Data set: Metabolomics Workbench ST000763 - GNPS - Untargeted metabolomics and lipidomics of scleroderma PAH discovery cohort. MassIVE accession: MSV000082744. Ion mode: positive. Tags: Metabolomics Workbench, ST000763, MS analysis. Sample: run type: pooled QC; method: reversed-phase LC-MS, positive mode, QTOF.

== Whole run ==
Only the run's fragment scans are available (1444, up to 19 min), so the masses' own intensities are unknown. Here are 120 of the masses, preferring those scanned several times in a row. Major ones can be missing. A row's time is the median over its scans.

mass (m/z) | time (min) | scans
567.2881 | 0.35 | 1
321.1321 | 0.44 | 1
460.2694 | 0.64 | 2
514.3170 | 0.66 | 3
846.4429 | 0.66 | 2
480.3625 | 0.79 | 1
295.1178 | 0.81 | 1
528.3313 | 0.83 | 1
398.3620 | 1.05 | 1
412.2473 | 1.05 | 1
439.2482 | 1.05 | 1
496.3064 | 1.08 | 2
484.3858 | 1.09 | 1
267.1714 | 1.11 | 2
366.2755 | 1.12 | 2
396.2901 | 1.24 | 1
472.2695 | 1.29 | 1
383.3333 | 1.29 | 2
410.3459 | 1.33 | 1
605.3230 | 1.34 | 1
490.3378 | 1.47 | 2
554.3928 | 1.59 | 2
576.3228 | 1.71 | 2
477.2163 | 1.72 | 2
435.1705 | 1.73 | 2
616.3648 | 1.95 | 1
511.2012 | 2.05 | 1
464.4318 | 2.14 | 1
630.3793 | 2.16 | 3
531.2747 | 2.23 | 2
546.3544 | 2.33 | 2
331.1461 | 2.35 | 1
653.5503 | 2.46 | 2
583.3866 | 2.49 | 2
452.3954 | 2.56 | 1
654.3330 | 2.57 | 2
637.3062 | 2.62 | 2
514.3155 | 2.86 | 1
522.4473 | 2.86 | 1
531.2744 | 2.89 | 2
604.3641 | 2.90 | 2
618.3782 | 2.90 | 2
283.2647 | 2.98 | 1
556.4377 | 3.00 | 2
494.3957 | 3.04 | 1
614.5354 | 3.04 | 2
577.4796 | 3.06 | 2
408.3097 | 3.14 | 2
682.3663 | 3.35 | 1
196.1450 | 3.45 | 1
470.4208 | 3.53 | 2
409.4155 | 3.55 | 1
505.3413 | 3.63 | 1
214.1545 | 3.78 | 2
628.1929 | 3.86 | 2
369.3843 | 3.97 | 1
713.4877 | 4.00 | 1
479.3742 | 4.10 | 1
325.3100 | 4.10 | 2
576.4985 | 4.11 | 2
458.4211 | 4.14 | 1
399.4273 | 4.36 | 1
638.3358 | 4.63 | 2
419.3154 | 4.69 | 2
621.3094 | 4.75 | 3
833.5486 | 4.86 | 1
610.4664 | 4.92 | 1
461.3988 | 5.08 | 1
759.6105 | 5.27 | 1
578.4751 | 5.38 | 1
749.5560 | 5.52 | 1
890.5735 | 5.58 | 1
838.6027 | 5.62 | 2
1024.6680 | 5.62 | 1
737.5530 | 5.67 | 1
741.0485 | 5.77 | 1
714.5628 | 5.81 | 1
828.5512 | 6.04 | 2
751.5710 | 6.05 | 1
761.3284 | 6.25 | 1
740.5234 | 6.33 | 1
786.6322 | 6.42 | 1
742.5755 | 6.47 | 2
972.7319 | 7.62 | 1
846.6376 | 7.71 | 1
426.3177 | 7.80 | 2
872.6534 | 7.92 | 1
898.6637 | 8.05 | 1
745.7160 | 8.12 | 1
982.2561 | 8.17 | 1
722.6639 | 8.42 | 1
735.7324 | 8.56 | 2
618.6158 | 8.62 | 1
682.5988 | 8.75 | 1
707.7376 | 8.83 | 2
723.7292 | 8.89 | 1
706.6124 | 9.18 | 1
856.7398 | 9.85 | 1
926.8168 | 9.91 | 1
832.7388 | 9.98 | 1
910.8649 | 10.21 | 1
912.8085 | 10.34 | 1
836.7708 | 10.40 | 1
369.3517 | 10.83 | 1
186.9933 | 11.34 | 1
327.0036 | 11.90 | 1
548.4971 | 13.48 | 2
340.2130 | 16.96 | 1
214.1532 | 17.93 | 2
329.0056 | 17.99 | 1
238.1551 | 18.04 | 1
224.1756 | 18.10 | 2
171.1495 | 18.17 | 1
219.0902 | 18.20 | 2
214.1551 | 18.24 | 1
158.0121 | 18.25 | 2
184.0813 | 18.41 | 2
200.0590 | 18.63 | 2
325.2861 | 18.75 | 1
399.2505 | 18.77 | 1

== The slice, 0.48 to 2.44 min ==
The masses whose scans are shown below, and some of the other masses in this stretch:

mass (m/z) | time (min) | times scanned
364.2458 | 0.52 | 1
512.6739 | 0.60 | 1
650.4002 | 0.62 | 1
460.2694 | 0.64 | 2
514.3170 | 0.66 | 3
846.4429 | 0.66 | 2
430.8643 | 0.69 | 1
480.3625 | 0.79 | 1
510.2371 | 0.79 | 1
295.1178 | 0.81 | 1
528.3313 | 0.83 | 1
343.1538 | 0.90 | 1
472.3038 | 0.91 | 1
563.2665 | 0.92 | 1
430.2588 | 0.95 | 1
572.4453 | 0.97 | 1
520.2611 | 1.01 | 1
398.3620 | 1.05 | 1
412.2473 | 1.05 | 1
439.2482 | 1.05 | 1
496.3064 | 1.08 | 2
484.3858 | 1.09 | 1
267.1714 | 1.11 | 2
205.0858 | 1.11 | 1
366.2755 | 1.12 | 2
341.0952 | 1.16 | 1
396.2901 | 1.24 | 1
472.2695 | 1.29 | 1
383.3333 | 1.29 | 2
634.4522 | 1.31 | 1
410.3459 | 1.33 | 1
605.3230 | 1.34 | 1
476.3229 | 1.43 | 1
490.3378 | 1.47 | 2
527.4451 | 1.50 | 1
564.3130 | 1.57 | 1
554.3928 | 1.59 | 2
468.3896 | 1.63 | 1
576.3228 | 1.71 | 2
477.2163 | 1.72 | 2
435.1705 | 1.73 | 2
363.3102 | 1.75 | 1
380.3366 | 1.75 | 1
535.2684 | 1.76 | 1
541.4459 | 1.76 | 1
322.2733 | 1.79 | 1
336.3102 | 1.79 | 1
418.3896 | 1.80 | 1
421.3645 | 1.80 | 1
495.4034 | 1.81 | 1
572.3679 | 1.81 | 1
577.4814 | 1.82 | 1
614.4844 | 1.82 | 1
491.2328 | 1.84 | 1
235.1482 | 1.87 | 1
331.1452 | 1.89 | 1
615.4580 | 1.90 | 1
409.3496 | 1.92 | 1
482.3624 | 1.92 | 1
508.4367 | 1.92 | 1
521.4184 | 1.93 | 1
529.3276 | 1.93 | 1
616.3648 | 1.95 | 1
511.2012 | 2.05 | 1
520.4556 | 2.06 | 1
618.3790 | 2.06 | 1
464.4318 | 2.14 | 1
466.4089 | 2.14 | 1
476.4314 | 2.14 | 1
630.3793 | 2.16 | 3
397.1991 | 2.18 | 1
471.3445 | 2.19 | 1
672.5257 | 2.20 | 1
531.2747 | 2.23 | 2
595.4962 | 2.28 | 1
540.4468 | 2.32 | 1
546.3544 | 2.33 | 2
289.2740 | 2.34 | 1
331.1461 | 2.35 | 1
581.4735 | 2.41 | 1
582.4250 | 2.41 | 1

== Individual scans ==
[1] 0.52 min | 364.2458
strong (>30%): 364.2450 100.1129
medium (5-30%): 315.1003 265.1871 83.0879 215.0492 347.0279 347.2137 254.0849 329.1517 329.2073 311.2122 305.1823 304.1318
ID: Losses from the precursor: H2O + NH3 to 329.2073. By mass alone: 100.1129 C6H14N+.

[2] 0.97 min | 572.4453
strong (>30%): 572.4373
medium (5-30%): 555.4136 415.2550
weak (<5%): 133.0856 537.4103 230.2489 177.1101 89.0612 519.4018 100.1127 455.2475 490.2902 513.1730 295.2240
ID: Losses from the precursor: H2O + NH3 to 537.4103. By mass alone: 100.1127 C6H14N+.

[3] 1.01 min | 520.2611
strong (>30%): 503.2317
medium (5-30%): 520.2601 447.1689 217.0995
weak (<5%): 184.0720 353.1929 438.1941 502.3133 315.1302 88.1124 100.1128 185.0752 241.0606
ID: Formula candidates: C30H35FN3O4+ 0.12; C28H39N3NaO3S+ 0.09.

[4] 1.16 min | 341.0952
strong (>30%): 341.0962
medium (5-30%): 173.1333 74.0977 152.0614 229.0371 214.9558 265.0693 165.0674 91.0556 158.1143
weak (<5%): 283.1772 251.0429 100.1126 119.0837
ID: By mass alone: 100.1126 C6H14N+, 74.0977 C4H12N+.

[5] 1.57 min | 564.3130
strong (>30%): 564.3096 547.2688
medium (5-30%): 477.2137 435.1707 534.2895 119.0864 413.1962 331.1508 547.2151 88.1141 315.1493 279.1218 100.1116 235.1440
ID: By mass alone: 119.0864 C9H11+, 100.1116 C6H14N+.

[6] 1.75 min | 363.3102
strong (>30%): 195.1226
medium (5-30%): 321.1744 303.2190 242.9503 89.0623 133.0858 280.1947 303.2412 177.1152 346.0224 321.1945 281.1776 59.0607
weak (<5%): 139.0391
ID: By mass alone: 59.0607 C2H7N2+. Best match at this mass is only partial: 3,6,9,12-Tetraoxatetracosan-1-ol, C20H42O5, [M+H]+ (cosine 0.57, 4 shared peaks).

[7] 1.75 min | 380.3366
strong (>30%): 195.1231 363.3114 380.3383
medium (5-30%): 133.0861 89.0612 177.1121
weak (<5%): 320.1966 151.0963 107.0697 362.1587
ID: [M+NH4]+ of C20H42O5; probably 3,6,9,12-Tetraoxatetracosan-1-ol, CCCCCCCCCCCCOCCOCCOCCOCCO or a near isomer. Confidence 0.79. Class: Organooxygen compounds.
Peak assignments: 380.3383 C20H46NO5+ precursor; 363.3114 C20H43O5+ (NH3 lost); 195.1231 C8H19O5+ (C12H27N lost)

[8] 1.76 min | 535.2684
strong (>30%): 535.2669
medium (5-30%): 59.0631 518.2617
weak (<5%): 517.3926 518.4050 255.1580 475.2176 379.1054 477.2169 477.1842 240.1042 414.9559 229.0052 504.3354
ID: Ion formula probably C30H40NaO7+. This scan alone may not settle the call.

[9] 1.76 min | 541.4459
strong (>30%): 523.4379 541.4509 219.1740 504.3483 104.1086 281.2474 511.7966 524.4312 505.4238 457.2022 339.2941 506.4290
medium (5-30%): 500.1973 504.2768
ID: Ion formula probably C32H61O6+. This scan alone may not settle the call.

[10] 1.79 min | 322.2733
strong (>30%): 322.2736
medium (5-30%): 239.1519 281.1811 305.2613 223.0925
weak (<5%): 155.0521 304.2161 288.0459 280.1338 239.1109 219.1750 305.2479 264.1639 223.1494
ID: Ion formula probably C20H36NO2+.

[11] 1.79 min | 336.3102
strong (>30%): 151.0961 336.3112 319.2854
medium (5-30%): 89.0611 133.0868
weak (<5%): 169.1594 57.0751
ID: [M+NH4]+ of C18H38O4; probably Triethylene Glycol Monododecyl Ether, CCCCCCCCCCCCOCCOCCOCCO or a near isomer. Confidence 0.80. Class: Organooxygen compounds.
Peak assignments: 336.3112 C18H42NO4+ precursor; 319.2854 C18H39O4+ (NH3 lost); 151.0961 C6H15O4+ (C12H27N lost)

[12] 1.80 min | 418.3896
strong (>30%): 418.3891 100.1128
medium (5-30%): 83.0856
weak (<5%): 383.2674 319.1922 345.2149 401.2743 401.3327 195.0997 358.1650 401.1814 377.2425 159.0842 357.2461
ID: By mass alone: 100.1128 C6H14N+, 83.0856 C6H11+. Formula candidates: C24H52NO4+ 0.16.

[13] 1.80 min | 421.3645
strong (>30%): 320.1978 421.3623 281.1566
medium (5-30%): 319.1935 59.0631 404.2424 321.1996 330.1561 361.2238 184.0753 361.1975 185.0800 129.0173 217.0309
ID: Ion formula probably C22H49N2O5+. Another ion of the same compound would help confirm this. Some main peaks are unassigned, so the spectrum may be mixed.

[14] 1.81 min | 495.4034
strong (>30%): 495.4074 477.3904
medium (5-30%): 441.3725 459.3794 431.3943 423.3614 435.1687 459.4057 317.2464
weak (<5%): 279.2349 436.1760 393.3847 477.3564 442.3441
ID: Ion formula probably C30H55O5+. This scan alone may not settle the call. Confidence 0.89.
Peak assignments: 495.4074 C30H55O5+ precursor; 477.3904 C30H53O4+ (H2O lost); 441.3725 C30H49O2+ (3 H2O lost); 423.3614 C30H47O+

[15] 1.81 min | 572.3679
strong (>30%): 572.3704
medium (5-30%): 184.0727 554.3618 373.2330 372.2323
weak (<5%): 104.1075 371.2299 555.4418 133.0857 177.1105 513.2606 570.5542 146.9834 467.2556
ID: Likely formula C30H54NO7P ([M+H]+, ion C30H55NO7P+). Confidence 0.80. Class: Glycerophospholipids.
Peak assignments: 572.3704 C30H55NO7P+ precursor; 554.3618 C30H53NO6P+ (H2O lost); 373.2330 C16H38O7P+ (C14H17N lost); 372.2323 C19H35NO4P+; 184.0727 C5H15NO4P+; 146.9834 C4H4O4P+; 104.1075 C5H14NO+

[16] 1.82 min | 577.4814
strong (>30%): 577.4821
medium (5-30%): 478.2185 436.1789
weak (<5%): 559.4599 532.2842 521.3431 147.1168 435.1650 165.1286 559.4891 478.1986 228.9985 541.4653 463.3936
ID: Ion formula probably C36H65O5+. This scan alone may not settle the call.

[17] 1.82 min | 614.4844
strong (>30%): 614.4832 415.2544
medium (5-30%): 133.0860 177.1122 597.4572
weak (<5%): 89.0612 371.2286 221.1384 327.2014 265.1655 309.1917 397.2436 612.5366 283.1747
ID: Likely formula C31H64O10 ([M+NH4]+, ion C31H68NO10+). Confidence 0.85.
Possible structures for C31H64O10 [M+NH4]+ (probability): CCCCCCCCCCCCCOCCOCCOCCOCCOCCOCCOCCOCCOCCO, p=0.05; CCCCCCCC(CCCCC)OCCOCCOCCOCCOCCOCCOCCOCCOCCO, p=0.05; CCCCCCCCCCCC(C)OCCOCCOCCOCCOCCOCCOCCOCCOCCO (in silico), p=0.03; other, p=0.87
Peak assignments: 614.4832 C31H68NO10+ precursor; 597.4572 C31H65O10+ (NH3 lost); 415.2544 C18H39O10+ (C13H29N lost); 371.2286 C16H35O9+; 327.2014 C14H31O8+; 221.1384 C10H21O5+; 177.1122 C8H17O4+; 133.0860 C6H13O3+

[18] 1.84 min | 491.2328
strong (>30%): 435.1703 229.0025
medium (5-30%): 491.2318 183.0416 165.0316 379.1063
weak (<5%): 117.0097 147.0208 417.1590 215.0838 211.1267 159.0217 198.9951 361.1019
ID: Ion formula probably C23H41O7P2+. Confidence 0.59. Class: Benzene and substituted derivatives.
Peak assignments: 491.2318 C23H41O7P2+ precursor; 435.1703 C19H33O7P2+ (C4H8 lost); 379.1063 C15H25O7P2+ (C8H16 lost); 229.0025 C5H11O6P2+; 165.0316 C5H10O4P+

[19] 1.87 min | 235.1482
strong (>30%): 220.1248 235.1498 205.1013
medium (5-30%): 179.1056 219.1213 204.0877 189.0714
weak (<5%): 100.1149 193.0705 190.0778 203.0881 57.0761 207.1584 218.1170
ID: Formula candidates: C18H19+ 0.85.

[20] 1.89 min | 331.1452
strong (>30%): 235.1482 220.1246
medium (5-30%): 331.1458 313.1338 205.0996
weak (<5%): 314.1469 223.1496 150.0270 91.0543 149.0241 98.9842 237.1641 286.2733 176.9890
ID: Formula candidates: C19H24O3P+ 0.35.

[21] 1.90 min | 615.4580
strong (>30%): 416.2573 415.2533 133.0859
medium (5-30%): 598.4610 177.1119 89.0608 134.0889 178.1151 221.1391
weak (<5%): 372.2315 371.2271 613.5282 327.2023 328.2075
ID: Composition C36H64NaO6+; not identified further. Another ion of the same compound would help confirm this.

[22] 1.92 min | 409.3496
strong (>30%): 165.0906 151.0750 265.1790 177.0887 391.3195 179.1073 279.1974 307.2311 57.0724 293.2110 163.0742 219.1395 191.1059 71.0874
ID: Unknown.

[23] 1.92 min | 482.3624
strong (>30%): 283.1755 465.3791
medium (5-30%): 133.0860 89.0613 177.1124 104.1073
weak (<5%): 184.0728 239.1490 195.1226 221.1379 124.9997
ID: Ion formula probably C24H53NO6P+.

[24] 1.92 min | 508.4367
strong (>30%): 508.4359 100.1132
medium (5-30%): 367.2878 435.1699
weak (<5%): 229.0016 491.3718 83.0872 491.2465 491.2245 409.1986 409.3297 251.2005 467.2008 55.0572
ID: By mass alone: 100.1132 C6H14N+. Formula candidates: C31H58NO4+ 0.08.

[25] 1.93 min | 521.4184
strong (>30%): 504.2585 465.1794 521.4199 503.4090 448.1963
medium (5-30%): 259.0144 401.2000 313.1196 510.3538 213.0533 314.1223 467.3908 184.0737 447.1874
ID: Ion formula probably C32H57O5+. Some main peaks are unassigned, so the spectrum may be mixed.

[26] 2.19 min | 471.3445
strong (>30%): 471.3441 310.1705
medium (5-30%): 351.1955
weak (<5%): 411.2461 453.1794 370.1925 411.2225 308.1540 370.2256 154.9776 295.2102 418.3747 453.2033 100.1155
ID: Ion formula probably C28H48NaO4+. Another ion of the same compound would help confirm this.

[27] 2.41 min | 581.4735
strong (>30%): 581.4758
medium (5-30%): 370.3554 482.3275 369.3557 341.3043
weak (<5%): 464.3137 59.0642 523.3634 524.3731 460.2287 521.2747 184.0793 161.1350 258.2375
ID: Ion formula probably C30H65N2O8+. Another ion of the same compound would help confirm this.

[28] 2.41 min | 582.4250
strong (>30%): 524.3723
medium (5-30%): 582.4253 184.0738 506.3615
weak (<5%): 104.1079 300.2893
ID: Formula candidates: C35H56N3O4+ 0.09.

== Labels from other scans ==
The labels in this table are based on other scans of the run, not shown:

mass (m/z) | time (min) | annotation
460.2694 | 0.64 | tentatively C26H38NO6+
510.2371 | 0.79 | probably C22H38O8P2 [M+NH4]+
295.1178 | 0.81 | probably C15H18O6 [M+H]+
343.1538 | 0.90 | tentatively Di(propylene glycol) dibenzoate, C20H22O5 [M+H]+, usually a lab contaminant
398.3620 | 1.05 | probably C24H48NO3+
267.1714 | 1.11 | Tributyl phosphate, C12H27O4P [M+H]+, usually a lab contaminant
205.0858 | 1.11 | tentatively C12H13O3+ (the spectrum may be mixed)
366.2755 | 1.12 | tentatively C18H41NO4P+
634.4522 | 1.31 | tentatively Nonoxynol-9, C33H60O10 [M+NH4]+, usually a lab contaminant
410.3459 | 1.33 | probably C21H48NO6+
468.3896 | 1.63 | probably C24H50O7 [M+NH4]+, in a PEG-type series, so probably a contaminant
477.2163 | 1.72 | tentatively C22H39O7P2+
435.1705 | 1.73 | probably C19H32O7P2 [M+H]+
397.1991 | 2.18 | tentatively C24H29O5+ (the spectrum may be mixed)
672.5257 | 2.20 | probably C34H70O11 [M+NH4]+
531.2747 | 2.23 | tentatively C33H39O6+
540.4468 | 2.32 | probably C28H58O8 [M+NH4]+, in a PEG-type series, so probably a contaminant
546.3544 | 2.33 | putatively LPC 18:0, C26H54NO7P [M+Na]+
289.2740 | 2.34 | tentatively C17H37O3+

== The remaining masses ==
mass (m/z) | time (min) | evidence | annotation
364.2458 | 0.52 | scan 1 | not assigned
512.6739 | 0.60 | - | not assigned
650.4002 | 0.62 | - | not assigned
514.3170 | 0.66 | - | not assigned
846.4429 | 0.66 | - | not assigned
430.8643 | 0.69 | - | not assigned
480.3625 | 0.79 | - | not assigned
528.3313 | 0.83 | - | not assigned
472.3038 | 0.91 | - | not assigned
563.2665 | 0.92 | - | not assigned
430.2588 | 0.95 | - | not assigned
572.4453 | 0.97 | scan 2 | not assigned
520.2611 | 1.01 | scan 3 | not assigned
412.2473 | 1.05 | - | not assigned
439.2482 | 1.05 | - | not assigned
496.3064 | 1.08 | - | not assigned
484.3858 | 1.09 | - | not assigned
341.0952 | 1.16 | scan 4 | not assigned
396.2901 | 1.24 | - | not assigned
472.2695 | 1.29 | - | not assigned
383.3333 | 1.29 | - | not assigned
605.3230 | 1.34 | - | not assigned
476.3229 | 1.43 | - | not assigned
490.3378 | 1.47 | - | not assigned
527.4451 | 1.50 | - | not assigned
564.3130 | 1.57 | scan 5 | not assigned
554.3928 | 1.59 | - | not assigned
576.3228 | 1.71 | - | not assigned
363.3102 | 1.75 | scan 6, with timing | probably [M+H]+ of the molecule that gives 380.3366 (likely 3,6,9,12-Tetraoxatetracosan-1-ol or an isomer), usually a lab contaminant
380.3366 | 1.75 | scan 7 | likely 3,6,9,12-Tetraoxatetracosan-1-ol or an isomer, C20H42O5 [M+NH4]+, usually a lab contaminant
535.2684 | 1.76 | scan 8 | tentatively C30H40NaO7+
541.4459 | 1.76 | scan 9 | tentatively C32H61O6+
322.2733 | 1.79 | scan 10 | tentatively C20H36NO2+
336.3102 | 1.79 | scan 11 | likely Triethylene Glycol Monododecyl Ether or an isomer, C18H38O4 [M+NH4]+, usually a lab contaminant
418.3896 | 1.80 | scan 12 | not assigned
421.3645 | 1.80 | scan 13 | tentatively C22H49N2O5+ (the spectrum may be mixed)
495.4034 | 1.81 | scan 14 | tentatively C30H55O5+
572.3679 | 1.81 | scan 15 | probably C30H54NO7P [M+H]+
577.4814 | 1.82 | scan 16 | tentatively C36H65O5+
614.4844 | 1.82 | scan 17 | probably C31H64O10 [M+NH4]+, in a PEG-type series, so probably a contaminant
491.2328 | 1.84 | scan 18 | tentatively C23H41O7P2+
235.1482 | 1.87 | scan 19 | not assigned
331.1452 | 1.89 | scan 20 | not assigned
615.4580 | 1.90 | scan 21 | probably C36H64NaO6+
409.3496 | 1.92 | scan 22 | not assigned
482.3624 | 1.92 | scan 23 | tentatively C24H53NO6P+
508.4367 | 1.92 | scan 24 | not assigned
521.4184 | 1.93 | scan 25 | tentatively C32H57O5+ (the spectrum may be mixed)
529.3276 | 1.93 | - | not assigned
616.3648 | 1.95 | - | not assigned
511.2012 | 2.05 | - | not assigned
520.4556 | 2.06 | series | probably an ethoxylated polymer, one of a series with steps of C2H4O
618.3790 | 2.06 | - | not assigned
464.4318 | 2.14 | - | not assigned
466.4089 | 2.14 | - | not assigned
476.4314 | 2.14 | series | probably an ethoxylated polymer, one of a series with steps of C2H4O
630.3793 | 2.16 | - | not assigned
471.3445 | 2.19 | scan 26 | tentatively C28H48NaO4+
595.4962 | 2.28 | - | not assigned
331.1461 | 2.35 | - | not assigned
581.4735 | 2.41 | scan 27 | tentatively C30H65N2O8+
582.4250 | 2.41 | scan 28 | not assigned

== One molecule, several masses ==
- At 1.75 min, 2 masses probably come from one molecule, likely 3,6,9,12-Tetraoxatetracosan-1-ol or an isomer (C20H42O5), usually a lab contaminant: 380.3366 [M+NH4]+ and 363.3102 [M+H]+.